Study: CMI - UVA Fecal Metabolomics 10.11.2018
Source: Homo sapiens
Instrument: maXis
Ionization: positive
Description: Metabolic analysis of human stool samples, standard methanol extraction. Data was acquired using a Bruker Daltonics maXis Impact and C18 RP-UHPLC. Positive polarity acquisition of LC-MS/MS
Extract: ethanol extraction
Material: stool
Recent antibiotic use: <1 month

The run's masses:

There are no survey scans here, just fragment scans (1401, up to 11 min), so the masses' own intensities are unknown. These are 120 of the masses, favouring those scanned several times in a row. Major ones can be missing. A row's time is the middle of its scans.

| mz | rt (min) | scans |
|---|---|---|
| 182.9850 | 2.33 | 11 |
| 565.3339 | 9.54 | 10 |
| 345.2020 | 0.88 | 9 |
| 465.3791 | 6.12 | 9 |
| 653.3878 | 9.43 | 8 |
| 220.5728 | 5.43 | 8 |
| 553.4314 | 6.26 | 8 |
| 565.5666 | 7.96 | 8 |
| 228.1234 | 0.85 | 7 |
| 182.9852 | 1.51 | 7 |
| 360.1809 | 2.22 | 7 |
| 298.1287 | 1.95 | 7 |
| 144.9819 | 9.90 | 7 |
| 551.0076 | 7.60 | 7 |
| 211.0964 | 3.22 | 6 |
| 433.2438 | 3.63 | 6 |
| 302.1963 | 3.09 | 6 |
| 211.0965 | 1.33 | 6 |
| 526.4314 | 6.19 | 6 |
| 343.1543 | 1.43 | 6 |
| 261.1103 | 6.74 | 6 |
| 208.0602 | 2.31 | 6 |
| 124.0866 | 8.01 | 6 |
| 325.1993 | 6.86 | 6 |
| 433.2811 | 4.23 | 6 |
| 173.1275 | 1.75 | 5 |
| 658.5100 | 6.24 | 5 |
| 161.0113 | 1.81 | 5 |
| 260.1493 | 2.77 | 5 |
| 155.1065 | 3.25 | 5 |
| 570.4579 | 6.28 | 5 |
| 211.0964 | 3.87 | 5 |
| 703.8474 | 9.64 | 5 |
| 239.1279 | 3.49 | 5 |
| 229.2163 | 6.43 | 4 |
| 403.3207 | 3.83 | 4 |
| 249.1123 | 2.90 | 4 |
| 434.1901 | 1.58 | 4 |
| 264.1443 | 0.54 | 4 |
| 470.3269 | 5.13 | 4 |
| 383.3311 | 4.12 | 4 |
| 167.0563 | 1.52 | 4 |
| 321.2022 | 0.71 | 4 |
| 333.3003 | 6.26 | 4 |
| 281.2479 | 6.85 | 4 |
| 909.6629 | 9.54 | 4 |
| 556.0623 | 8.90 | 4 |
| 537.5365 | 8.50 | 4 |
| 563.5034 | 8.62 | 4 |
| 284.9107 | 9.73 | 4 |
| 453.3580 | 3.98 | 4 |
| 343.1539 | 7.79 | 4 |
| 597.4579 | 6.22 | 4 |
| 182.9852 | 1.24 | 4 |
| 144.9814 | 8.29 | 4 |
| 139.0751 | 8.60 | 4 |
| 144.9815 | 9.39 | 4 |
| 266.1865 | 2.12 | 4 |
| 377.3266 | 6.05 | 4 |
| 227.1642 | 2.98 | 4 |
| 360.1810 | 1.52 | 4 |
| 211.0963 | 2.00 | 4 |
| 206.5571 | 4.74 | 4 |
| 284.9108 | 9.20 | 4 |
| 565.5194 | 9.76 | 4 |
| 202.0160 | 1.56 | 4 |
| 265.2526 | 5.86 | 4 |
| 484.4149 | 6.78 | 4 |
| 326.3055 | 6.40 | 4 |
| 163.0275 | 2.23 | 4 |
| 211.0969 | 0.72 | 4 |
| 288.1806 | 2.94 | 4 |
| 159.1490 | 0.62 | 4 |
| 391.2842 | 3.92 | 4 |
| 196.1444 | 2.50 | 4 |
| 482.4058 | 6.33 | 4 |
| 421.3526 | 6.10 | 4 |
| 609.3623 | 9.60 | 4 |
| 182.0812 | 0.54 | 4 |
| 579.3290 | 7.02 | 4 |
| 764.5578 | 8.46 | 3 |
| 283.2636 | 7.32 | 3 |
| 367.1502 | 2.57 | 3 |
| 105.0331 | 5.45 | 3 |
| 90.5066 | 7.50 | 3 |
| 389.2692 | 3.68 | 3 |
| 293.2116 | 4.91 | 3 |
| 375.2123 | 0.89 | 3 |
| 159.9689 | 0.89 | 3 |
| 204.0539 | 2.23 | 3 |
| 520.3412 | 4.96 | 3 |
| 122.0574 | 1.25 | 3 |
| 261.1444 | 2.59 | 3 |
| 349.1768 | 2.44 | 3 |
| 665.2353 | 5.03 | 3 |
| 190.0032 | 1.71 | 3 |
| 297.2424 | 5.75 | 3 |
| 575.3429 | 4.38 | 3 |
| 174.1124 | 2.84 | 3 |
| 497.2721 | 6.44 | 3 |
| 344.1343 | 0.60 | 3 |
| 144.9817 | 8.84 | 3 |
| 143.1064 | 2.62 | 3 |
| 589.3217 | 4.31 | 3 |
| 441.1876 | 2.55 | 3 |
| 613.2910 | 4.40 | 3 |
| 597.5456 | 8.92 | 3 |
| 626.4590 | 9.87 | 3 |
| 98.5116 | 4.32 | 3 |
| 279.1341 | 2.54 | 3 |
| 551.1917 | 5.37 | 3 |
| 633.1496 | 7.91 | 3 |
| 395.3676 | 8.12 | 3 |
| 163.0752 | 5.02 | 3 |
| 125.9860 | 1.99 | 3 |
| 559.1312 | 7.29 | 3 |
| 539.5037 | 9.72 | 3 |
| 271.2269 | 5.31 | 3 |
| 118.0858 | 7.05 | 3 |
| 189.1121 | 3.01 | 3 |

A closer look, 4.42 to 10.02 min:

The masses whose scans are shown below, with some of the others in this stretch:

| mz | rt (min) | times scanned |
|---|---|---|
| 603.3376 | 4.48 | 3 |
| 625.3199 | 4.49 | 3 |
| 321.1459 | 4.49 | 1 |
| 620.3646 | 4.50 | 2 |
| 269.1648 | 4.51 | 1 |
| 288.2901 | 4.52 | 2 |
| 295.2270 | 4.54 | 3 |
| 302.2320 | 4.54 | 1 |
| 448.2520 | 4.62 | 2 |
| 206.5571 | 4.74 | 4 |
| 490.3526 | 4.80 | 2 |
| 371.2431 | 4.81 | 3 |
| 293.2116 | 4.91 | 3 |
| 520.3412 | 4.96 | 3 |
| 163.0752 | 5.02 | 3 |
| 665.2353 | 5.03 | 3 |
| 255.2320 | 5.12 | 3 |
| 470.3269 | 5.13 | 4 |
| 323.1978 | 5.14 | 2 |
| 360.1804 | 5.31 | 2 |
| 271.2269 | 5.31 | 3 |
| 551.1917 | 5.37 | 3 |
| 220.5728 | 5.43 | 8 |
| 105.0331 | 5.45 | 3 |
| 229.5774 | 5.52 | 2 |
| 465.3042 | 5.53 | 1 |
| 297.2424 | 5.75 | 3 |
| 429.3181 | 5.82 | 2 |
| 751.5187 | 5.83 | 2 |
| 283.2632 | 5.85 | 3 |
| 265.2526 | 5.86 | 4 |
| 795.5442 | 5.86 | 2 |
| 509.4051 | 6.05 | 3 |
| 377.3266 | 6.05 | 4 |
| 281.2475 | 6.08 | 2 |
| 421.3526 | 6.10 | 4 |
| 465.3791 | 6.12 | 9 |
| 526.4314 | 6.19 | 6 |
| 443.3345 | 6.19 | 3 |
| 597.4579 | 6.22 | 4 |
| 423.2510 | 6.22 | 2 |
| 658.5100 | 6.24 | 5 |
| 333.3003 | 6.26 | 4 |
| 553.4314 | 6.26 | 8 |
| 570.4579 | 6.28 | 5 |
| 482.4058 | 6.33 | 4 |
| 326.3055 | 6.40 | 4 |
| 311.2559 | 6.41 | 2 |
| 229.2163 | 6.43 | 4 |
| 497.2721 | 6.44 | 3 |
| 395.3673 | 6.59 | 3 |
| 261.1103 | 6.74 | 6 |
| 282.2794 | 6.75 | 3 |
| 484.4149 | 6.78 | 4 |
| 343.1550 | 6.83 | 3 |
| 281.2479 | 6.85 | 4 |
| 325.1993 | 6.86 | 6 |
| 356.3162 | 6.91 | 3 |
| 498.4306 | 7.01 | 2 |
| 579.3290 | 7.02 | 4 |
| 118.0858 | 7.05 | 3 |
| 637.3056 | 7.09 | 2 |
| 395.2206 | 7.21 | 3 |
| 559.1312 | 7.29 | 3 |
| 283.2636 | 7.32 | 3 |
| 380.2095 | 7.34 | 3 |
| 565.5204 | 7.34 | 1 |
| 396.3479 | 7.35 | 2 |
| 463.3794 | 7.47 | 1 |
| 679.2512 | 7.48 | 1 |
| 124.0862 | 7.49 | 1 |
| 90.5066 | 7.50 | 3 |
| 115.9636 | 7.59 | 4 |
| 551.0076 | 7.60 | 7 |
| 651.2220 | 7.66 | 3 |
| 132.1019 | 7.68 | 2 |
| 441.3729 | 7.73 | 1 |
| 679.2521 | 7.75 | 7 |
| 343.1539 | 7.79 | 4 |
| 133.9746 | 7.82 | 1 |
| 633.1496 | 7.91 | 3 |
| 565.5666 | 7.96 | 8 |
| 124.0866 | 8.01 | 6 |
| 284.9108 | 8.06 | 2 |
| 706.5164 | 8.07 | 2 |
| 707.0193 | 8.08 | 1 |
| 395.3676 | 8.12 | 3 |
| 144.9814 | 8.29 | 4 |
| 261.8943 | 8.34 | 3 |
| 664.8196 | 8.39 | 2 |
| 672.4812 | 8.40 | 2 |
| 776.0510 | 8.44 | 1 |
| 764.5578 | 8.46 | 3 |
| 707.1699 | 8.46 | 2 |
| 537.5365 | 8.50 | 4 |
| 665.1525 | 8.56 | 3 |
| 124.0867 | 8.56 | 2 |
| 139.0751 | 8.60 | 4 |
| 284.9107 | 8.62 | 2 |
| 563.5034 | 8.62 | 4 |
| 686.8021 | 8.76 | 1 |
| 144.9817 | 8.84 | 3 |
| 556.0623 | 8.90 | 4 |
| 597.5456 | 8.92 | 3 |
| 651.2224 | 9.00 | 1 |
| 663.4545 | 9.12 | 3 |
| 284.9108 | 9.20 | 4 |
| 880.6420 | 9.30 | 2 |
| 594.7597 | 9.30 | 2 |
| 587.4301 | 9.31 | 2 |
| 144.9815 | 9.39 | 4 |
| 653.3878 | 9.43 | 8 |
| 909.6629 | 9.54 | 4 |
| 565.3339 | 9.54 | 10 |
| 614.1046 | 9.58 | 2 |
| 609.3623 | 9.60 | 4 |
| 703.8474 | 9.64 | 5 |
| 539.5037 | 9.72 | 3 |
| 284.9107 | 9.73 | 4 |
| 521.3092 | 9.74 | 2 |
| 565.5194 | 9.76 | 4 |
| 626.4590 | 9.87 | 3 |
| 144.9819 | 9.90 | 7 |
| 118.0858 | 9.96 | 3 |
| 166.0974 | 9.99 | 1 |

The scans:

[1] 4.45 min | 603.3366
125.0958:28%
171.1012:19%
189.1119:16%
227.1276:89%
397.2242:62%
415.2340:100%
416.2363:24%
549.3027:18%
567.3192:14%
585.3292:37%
Ion formula C30H51O12+; adduct and structure open.

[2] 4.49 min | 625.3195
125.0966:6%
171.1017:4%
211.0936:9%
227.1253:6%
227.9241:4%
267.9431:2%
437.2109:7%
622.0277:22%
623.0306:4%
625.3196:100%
Ion formula probably C30H50NaO12+. A better scan would help confirm this.

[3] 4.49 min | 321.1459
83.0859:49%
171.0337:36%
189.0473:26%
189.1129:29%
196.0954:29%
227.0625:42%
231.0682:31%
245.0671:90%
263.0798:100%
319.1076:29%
Low-mass fragments fit 83.0859 C6H11+.

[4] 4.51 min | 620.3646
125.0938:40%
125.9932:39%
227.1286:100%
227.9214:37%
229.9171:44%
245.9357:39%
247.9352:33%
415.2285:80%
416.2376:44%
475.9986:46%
Ion formula probably C30H54NO12+. A better scan would help confirm this. Much of the strong signal is not assigned to this ion.

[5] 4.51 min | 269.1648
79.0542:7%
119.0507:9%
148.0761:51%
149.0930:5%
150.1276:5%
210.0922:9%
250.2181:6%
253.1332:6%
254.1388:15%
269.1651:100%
Tentatively Michler`s ketone, CN(C)c1ccc(C(=O)c2ccc(N(C)C)cc2)cc1 (C17H20N2O, [M+H]+). Confidence 0.58. Class: Benzene and substituted derivatives.
Assigned peaks:
79.0542: C6H7+
148.0761: C9H10NO+
150.1276: C10H16N+
253.1332: C16H17N2O+ (CH4 lost)
269.1651: precursor
Candidates for C17H20N2O [M+H]+, with the chance of each:
58% Michler`s ketone, CN(C)c1ccc(C(=O)c2ccc(N(C)C)cc2)cc1
4% bis[3-(dimethylamino)phenyl]methanone, CN(C)c1cccc(C(=O)c2cccc(N(C)C)c2)c1
38% other

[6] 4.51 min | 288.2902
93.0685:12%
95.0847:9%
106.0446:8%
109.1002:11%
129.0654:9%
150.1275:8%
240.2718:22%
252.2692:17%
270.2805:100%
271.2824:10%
Ion formula C17H38NO2+; adduct and structure open. A better scan would help confirm this.

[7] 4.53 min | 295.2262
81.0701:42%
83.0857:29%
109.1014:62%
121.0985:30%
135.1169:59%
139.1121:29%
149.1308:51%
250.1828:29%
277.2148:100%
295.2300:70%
Mass differences fit H2O to 277.2148. Low-mass fragments fit 139.1121 C9H15O+, 135.1169 C10H15+, 109.1014 C8H13+, 83.0857 C6H11+, 81.0701 C6H9+.

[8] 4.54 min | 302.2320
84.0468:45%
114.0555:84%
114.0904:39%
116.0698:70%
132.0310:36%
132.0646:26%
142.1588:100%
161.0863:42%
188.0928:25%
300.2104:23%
Ion formula probably C16H32NO4+. A better scan would help confirm this. Much of the strong signal is not assigned to this ion.

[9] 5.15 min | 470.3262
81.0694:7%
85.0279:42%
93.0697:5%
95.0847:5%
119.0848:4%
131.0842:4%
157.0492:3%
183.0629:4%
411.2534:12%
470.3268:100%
Ion formula C29H44NO4+; adduct and structure open. Confidence 0.99. Class: Fatty Acyls.
Assigned peaks:
81.0694: C6H9+
85.0279: C4H5O2+
93.0697: C7H9+
95.0847: C7H11+
119.0848: C9H11+
157.0492: C7H9O4+
411.2534: C26H35O4+ (C3H9N lost)
470.3268: precursor

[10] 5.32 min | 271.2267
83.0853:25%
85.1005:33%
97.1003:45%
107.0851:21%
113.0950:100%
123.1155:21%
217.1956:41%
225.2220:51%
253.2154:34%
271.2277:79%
Ion C16H31O3+, likely [M+H]+ of C16H30O3; structure open. Confidence 0.93.
Assigned peaks:
83.0853: C6H11+
85.1005: C6H13+
97.1003: C7H13+
107.0851: C8H11+
113.0950: C7H13O+
217.1956: C16H25+ (3 H2O lost)
225.2220: C15H29O+ (CH2O2 lost)
253.2154: C16H29O2+ (H2O lost)
271.2277: precursor
Candidates for C16H30O3 [M+H]+, with the chance of each:
27% 10-keto palmitic acid, CCCCCCC(=O)CCCCCCCCC(=O)O
73% other

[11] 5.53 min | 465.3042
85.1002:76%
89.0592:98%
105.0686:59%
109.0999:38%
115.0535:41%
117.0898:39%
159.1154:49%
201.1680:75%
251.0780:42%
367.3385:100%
Low-mass fragments fit 115.0535 C9H7+, 89.0592 C4H9O2+. Possible markers: 89.0592 (polyethylene glycol unit).

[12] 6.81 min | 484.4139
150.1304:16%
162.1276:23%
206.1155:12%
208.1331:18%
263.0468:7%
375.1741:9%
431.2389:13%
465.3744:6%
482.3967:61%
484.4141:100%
Ion formula probably C32H54NO2+. A better scan would help confirm this.

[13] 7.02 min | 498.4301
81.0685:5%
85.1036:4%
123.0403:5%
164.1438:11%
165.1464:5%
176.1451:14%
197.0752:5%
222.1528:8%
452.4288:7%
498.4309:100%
No confident match or formula.

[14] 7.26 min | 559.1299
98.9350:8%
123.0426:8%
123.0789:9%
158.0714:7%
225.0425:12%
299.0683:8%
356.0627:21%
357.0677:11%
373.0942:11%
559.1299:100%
Low-mass fragments fit 158.0714 C9H8N3+.

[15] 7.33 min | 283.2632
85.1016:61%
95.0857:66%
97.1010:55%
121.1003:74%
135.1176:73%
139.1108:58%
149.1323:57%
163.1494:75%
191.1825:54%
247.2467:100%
Ion formula C18H35O2+; adduct and structure open.

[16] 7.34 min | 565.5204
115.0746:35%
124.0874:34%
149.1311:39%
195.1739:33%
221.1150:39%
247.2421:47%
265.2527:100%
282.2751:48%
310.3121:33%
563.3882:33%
Ion formula C36H69O4+; adduct and structure open. A better scan would help confirm this.

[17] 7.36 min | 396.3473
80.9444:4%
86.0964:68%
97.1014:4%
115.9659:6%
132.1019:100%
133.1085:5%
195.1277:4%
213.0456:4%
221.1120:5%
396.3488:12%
A weak lead: FA 18:1 amide of leucine, C24H45NO3, [M+H]+. A better scan would help confirm this. Confidence 0.69.
Assigned peaks:
86.0964: C5H12N+
132.1019: C6H14NO2+
396.3488: precursor

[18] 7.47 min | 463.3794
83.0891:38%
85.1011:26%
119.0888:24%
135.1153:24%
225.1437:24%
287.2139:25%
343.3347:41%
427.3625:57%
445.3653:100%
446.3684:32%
Ion formula C29H51O4+; adduct and structure open. A better scan would help confirm this. Much of the strong signal is not assigned to this ion.

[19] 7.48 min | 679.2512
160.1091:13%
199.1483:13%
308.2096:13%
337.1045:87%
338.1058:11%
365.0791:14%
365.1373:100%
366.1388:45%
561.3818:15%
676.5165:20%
Ranked ion formulas (unconfirmed): C27H43N4O14S+, score 0.16.

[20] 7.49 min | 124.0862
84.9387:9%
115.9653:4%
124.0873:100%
Reads as inorganic or metal-containing ion. A better scan would help confirm this. Confidence 0.70.

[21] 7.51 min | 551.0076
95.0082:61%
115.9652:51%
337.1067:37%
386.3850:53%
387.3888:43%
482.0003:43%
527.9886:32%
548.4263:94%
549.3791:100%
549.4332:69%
No annotation.

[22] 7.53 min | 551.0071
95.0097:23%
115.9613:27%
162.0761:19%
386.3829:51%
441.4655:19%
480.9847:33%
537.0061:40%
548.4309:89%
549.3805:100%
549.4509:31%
Low-mass fragments fit 162.0761 C6H12NO4+.

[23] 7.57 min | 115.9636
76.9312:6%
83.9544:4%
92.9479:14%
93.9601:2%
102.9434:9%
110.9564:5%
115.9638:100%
Reads as inorganic or metal-containing ion. Confidence 0.80.

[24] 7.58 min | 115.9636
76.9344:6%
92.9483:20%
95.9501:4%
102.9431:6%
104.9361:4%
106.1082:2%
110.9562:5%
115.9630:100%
Reads as inorganic or metal-containing ion. Confidence 0.80.

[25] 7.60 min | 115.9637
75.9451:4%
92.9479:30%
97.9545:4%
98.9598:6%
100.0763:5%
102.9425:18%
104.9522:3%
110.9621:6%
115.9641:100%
Reads as inorganic or metal-containing ion. Confidence 0.80.

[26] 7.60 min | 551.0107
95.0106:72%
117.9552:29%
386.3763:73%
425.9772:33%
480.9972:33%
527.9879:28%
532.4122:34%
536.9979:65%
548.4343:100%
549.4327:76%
No annotation.

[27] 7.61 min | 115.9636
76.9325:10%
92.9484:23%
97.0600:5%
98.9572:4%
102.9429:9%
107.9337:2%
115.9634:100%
Reads as inorganic or metal-containing ion. Confidence 0.80.

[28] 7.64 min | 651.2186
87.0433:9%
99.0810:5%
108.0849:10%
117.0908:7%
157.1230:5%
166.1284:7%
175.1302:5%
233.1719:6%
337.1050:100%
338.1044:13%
Ion formula probably C36H36NaO10+. A better scan would help confirm this. Confidence 0.80.
Assigned peaks:
87.0433: C4H7O2+
99.0810: C6H11O+
117.0908: C6H13O2+
157.1230: C9H17O2+
337.1050: C18H18NaO5+

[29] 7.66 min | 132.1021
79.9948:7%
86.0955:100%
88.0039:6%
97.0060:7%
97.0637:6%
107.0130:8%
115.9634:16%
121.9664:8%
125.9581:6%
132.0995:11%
Ion C6H14NO2+, likely [M+H]+ of C6H13NO2; structure open. Confidence 0.93. Class: Carboxylic acids and derivatives. A better scan would help confirm this.
Assigned peaks:
86.0955: C5H12N+ (CH2O2 lost)
97.0637: C6H9O+ (H2O + NH3 lost)
Candidates for C6H13NO2 [M+H]+, with the chance of each:
48% Leucine, CC(C)CC(N)C(=O)O
6% Isoleucine, CCC(C)C(N)C(=O)O
46% other

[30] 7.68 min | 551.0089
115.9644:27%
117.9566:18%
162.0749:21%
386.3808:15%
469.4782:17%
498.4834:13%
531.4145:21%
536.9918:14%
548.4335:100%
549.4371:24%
Unassigned.

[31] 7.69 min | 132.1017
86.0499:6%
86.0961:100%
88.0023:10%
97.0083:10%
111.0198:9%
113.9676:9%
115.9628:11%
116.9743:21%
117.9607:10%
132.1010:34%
[M+H]+ of C6H13NO2; a weak lead is Leucine, CC(C)CC(N)C(=O)O or something close to it. Confidence 0.51. Class: Carboxylic acids and derivatives.
Assigned peaks:
86.0961: C5H12N+ (CH2O2 lost)
132.1010: precursor

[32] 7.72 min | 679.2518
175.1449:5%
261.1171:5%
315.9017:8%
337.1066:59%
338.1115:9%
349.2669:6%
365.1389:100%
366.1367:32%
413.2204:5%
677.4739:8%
Ion formula probably C36H35N6O8+. A better scan would help confirm this. Confidence 0.81.
Assigned peaks:
337.1066: C20H17O5+
366.1367: C24H18N2O2+•

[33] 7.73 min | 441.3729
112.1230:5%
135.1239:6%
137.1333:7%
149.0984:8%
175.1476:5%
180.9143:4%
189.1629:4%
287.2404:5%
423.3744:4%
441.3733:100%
Ion formula probably C30H49O2+.

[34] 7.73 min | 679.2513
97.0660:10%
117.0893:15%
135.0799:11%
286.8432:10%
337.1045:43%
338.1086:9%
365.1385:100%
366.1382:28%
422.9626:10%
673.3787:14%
Ion formula probably C36H35N6O8+. Confidence 0.57.
Assigned peaks:
135.0799: C9H11O+
337.1045: C16H13N6O3+

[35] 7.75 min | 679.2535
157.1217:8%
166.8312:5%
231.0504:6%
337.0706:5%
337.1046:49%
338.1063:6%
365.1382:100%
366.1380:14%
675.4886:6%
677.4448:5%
Ion formula probably C36H35N6O8+. A better scan would help confirm this. Confidence 0.80.
Assigned peaks:
157.1217: C9H17O2+
337.1046: C16H13N6O3+

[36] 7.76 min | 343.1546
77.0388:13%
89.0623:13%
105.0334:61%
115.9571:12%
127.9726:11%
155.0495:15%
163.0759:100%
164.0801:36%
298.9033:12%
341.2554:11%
Tentatively Di(propylene glycol) dibenzoate, CC(COCC(C)OC(=O)c1ccccc1)OC(=O)c1ccccc1 (C20H22O5, [M+H]+). Confidence 0.52.
Assigned peaks:
77.0388: C6H5+
105.0334: C7H5O+
155.0495: C11H7O+
163.0759: C10H11O2+
Candidates for C20H22O5 [M+H]+, with the chance of each:
52% Di(propylene glycol) dibenzoate, CC(COCC(C)OC(=O)c1ccccc1)OC(=O)c1ccccc1
9% 2-(2-benzoyloxypropoxy)propyl benzoate, CC(COC(=O)c1ccccc1)OCC(C)OC(=O)c1ccccc1
8% 3-(2-benzoyloxypropoxy)propyl benzoate, CC(COCCCOC(=O)c1ccccc1)OC(=O)c1ccccc1
8% 3-(3-benzoyloxypropoxy)propyl benzoate, O=C(OCCCOCCCOC(=O)c1ccccc1)c1ccccc1
23% other

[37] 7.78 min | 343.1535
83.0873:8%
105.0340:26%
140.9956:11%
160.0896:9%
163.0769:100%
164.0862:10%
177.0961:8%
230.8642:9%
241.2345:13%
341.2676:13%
Ion formula probably C20H23O5+.

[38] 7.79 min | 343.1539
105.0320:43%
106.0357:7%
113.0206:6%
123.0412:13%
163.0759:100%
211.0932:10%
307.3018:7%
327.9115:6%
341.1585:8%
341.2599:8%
Tentatively Di(propylene glycol) dibenzoate, CC(COCC(C)OC(=O)c1ccccc1)OC(=O)c1ccccc1 (C20H22O5, [M+H]+). Confidence 0.52. Class: Benzene and substituted derivatives.
Assigned peaks:
163.0759: C10H11O2+
Candidates for C20H22O5 [M+H]+, with the chance of each:
52% Di(propylene glycol) dibenzoate, CC(COCC(C)OC(=O)c1ccccc1)OC(=O)c1ccccc1
8% 2-(2-benzoyloxypropoxy)propyl benzoate, CC(COC(=O)c1ccccc1)OCC(C)OC(=O)c1ccccc1
6% 3-(3-benzoyloxypropoxy)propyl benzoate, O=C(OCCCOCCCOC(=O)c1ccccc1)c1ccccc1
34% other

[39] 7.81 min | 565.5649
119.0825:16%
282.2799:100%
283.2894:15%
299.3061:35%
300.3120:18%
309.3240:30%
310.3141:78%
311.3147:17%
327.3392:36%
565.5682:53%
Ion formula C36H73N2O2+; adduct and structure open. A better scan would help confirm this.

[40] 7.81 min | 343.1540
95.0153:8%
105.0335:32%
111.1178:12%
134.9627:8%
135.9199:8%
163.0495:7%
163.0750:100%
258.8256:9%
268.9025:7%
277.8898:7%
[M+H]+ of C20H22O5; probably Di(propylene glycol) dibenzoate, CC(COCC(C)OC(=O)c1ccccc1)OC(=O)c1ccccc1 or a near isomer. Confidence 0.75. Class: Benzene and substituted derivatives.
Assigned peaks:
105.0335: C7H5O+
163.0750: C10H11O2+
Candidates for C20H22O5 [M+H]+, with the chance of each:
43% Di(propylene glycol) dibenzoate, CC(COCC(C)OC(=O)c1ccccc1)OC(=O)c1ccccc1
8% 3-(3-benzoyloxypropoxy)propyl benzoate, O=C(OCCCOCCCOC(=O)c1ccccc1)c1ccccc1
8% 2-(2-benzoyloxypropoxy)propyl benzoate, CC(COC(=O)c1ccccc1)OCC(C)OC(=O)c1ccccc1
41% other

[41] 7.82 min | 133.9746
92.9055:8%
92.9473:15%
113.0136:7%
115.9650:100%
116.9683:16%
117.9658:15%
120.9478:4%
Reads as inorganic or metal-containing ion. Confidence 0.80.

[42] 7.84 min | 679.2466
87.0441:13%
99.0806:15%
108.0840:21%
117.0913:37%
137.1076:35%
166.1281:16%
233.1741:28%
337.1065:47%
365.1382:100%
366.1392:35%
Ion formula probably C35H35N8O5S+. A better scan would help confirm this. Confidence 0.60.
Assigned peaks:
87.0441: C4H7O2+
99.0806: C6H11O+
117.0913: C6H13O2+
137.1076: C8H13N2+
Candidates for C35H34N8O5S [M+H]+, with the chance of each:
17% [C-]#[N+]C(=Cc1cc2c(s1)-c1ccc(N(C)CCOC(=O)NCc3ccc(COc4nc(N)nc5nc[nH]c45)cc3)cc1C2(C)C)C(=O)OC
8% COC(=O)C(C#N)=Cc1cc2c(s1)-c1ccc(N(C)CCOC(=O)NCc3ccc(COc4nc(N)nc5nc[nH]c45)cc3)cc1C2(C)C
75% other

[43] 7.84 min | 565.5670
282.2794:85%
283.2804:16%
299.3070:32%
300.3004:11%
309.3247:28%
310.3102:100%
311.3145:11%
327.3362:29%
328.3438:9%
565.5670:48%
Ion C36H73N2O2+, likely [M+H]+ of C36H72N2O2; structure open. Confidence 0.82. Class: Fatty Acyls.
Assigned peaks:
282.2794: C18H36NO+
310.3102: C20H40NO+
327.3362: C20H43N2O+
565.5670: precursor
Candidates for C36H72N2O2 [M+H]+, with the chance of each:
21% N-[2-(hexadecanoylamino)ethyl]octadecanamide, CCCCCCCCCCCCCCCCCC(=O)NCCNC(=O)CCCCCCCCCCCCCCC
16% N-[4-(hexadecanoylamino)butyl]hexadecanamide, CCCCCCCCCCCCCCCC(=O)NCCCCNC(=O)CCCCCCCCCCCCCCC
63% other

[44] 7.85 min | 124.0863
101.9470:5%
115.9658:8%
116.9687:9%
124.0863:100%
Reads as inorganic or metal-containing ion. Confidence 0.80.

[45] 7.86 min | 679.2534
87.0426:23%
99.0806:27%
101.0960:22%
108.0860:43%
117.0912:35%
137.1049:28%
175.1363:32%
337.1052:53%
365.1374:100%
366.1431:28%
Ion formula probably C36H35N6O8+. A better scan would help confirm this. Confidence 0.78.
Assigned peaks:
99.0806: C6H11O+
101.0960: C6H13O+
117.0912: C6H13O2+
175.1363: C12H17N+•
337.1052: C18H15N3O4+•
365.1374: C22H21O5+

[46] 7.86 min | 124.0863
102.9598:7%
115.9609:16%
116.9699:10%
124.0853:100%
Reads as inorganic or metal-containing ion. Confidence 0.80.

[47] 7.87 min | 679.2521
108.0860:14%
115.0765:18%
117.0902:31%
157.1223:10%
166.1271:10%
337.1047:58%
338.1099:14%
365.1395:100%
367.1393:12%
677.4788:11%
Ion formula probably C36H35N6O8+. A better scan would help confirm this. Confidence 0.80.
Assigned peaks:
117.0902: C6H13O2+
157.1223: C9H17O2+
337.1047: C16H13N6O3+
365.1395: C23H17N4O+

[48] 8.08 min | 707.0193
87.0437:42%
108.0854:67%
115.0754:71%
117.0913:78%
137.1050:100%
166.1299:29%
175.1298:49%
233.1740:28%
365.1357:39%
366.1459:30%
Low-mass fragments fit 117.0913 C6H13O2+, 115.0754 C6H11O2+, 87.0437 C4H7O2+.

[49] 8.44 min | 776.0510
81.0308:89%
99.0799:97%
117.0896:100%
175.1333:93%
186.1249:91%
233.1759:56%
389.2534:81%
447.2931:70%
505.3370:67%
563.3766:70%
Low-mass fragments fit 99.0799 C6H11O+.

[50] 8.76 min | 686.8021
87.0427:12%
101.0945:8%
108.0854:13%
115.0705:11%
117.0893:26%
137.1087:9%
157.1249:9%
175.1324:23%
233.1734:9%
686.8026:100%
Unknown.

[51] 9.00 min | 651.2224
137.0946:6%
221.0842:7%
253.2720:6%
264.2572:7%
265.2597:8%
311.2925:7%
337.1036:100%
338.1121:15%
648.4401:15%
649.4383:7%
Ion formula probably C36H36NaO10+. A better scan would help confirm this. Confidence 0.77.
Assigned peaks:
337.1036: C18H18NaO5+
338.1121: C18H19NaO5+•

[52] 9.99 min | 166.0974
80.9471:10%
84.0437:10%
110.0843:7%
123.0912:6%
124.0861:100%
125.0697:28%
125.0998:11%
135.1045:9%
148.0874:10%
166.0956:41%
Ion C8H12N3O+, likely [M+H]+ of C8H11N3O; structure open. Confidence 0.95. Class: Organonitrogen compounds.
Assigned peaks:
84.0437: C4H6NO+ (C4H6N2 lost)
123.0912: C7H11N2+ (HNCO lost)
124.0861: C6H10N3+ (C2H2O lost)
148.0874: C8H10N3+ (H2O lost)
166.0956: precursor
Candidates for C8H11N3O [M+H]+, with the chance of each:
5% N-(4,6-dimethylpyrimidin-2-yl)acetamide, CC(=O)Nc1nc(C)cc(C)n1
5% N-(2,5-dimethylpyrimidin-4-yl)acetamide, CC(=O)Nc1nc(C)ncc1C (in silico)
90% other

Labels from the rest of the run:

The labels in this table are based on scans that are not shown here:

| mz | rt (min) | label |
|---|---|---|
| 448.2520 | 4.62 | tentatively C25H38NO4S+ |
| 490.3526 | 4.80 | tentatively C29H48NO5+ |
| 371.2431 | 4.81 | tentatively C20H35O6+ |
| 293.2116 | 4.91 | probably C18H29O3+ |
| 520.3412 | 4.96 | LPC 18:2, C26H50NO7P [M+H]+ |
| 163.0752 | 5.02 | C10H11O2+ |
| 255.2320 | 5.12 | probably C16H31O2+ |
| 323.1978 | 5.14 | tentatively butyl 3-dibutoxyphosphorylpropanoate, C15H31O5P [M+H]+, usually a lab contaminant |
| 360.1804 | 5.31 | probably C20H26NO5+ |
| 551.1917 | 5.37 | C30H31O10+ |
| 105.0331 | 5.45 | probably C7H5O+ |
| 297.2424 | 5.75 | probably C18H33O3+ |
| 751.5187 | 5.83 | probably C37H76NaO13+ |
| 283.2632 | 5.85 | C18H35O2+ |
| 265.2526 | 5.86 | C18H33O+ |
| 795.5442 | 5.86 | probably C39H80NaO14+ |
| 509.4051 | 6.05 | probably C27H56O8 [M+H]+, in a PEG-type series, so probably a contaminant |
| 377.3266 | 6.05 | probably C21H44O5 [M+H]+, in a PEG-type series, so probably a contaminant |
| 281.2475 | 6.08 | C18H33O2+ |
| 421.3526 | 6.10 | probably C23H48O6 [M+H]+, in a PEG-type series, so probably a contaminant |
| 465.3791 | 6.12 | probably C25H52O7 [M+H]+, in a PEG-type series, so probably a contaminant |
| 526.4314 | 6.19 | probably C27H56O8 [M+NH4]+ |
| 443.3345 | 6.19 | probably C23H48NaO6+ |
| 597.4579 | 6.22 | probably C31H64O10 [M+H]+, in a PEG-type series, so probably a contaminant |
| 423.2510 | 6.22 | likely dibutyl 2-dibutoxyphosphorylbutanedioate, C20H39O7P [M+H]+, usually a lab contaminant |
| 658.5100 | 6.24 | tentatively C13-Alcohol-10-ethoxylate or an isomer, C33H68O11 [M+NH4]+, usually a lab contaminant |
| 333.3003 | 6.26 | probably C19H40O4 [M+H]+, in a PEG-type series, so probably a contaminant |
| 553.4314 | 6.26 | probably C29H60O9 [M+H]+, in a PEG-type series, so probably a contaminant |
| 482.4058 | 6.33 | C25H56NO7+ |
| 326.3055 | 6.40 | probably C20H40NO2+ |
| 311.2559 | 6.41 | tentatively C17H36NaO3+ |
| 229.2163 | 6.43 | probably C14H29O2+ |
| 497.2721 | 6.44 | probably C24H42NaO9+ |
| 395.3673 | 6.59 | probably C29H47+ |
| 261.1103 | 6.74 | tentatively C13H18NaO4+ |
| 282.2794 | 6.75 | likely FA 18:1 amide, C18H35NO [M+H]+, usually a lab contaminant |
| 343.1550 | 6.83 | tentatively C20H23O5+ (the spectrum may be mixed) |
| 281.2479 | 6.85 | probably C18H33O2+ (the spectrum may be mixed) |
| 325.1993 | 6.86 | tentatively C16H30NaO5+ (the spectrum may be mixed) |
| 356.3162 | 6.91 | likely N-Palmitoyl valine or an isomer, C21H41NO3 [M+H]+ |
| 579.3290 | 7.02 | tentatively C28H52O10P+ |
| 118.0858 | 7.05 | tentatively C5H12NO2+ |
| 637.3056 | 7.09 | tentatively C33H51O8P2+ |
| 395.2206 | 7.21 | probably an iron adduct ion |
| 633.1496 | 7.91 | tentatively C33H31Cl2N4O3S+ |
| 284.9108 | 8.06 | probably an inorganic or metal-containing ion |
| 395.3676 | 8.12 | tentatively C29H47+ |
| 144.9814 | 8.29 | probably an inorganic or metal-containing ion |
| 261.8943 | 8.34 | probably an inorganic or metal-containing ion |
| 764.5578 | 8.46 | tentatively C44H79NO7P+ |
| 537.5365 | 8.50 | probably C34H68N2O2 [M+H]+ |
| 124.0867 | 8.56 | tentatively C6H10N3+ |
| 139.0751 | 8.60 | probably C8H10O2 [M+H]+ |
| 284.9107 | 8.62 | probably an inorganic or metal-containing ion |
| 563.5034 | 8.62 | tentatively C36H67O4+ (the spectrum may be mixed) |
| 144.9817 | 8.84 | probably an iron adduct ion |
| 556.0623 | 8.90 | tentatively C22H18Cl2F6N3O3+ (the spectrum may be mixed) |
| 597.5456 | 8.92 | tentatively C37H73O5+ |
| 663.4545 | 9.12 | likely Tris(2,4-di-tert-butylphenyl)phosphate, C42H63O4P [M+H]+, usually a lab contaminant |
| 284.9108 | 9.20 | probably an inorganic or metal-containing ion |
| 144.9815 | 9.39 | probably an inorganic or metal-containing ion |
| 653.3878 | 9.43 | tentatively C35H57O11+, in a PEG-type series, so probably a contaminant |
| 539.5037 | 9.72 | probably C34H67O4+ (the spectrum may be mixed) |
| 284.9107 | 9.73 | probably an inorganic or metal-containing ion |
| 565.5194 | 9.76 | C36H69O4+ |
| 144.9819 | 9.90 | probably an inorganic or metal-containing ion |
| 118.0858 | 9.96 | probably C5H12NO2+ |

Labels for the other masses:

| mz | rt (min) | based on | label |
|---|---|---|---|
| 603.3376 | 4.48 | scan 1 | probably C30H51O12+ |
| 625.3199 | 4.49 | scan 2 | tentatively C30H50NaO12+ |
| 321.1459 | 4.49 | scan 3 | unassigned |
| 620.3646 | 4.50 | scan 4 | tentatively C30H54NO12+ (the spectrum may be mixed) |
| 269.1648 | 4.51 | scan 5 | tentatively Michler`s ketone, C17H20N2O [M+H]+, usually a lab contaminant |
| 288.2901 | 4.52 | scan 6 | probably C17H38NO2+ |
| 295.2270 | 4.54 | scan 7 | unassigned |
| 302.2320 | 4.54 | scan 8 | tentatively C16H32NO4+ (the spectrum may be mixed) |
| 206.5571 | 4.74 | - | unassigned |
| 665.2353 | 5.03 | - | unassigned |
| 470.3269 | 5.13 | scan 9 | C29H44NO4+ |
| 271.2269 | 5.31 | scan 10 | probably C16H30O3 [M+H]+ |
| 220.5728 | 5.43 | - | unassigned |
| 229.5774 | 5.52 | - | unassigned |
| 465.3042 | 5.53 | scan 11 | unassigned |
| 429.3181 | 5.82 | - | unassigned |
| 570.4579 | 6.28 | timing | probably [M+NH4]+ of the molecule that gives 553.4314 (C29H60O9), in a PEG-type series, so probably a contaminant |
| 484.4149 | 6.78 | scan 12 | tentatively C32H54NO2+ |
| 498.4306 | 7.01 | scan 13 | unassigned |
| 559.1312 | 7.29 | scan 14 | unassigned |
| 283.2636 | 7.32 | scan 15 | probably C18H35O2+ |
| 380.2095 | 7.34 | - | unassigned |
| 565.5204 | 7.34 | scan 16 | probably C36H69O4+ |
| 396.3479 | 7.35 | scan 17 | tentatively FA 18:1 amide of leucine, C24H45NO3 [M+H]+ |
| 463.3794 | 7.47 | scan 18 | probably C29H51O4+ (the spectrum may be mixed) |
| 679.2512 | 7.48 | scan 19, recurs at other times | unassigned (perhaps background, or a peak's tail) |
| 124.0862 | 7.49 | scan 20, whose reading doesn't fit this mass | unassigned |
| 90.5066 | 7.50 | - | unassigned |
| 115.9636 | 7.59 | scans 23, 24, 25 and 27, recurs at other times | probably an inorganic or metal-containing ion (perhaps background, or a peak's tail) |
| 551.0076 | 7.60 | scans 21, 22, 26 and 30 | unassigned |
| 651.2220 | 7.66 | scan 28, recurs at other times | tentatively C36H36NaO10+ (perhaps background, or a peak's tail) |
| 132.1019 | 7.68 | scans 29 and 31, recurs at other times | tentatively Leucine or an isomer, C6H13NO2 [M+H]+ (perhaps background, or a peak's tail) |
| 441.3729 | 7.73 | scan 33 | tentatively C30H49O2+ |
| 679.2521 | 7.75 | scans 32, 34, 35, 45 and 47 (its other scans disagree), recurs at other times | tentatively C36H35N6O8+ (perhaps background, or a peak's tail) |
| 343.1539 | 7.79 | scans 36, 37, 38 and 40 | likely Di(propylene glycol) dibenzoate or an isomer, C20H22O5 [M+H]+, usually a lab contaminant |
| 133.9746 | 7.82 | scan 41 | probably an inorganic or metal-containing ion |
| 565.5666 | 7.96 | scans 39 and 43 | probably C36H72N2O2 [M+H]+ |
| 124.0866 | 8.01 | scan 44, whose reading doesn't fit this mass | unassigned |
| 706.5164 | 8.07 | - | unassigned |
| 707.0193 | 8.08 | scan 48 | unassigned |
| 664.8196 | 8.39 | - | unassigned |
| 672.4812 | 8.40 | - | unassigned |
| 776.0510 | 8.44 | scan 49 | unassigned |
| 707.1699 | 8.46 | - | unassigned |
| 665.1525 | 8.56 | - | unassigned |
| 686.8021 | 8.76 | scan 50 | unassigned |
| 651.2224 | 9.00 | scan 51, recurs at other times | tentatively C36H36NaO10+ (perhaps background, or a peak's tail) |
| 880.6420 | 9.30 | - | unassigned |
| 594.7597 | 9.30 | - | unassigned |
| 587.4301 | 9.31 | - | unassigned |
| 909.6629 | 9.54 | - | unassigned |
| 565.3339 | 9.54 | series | likely a PEG-type polymer or detergent, one of a series with steps of C2H4O |
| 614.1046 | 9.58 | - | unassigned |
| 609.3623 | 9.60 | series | likely a PEG-type polymer or detergent, one of a series with steps of C2H4O |
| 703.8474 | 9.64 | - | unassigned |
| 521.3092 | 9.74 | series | likely a PEG-type polymer or detergent, one of a series with steps of C2H4O |
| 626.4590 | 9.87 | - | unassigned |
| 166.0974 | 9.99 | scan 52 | probably C8H11N3O [M+H]+ |

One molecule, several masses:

- At 6.26 min, 2 masses probably come from one molecule, C29H60O9, in a PEG-type series, so probably a contaminant: 553.4314 [M+H]+ and 570.4579 [M+NH4]+.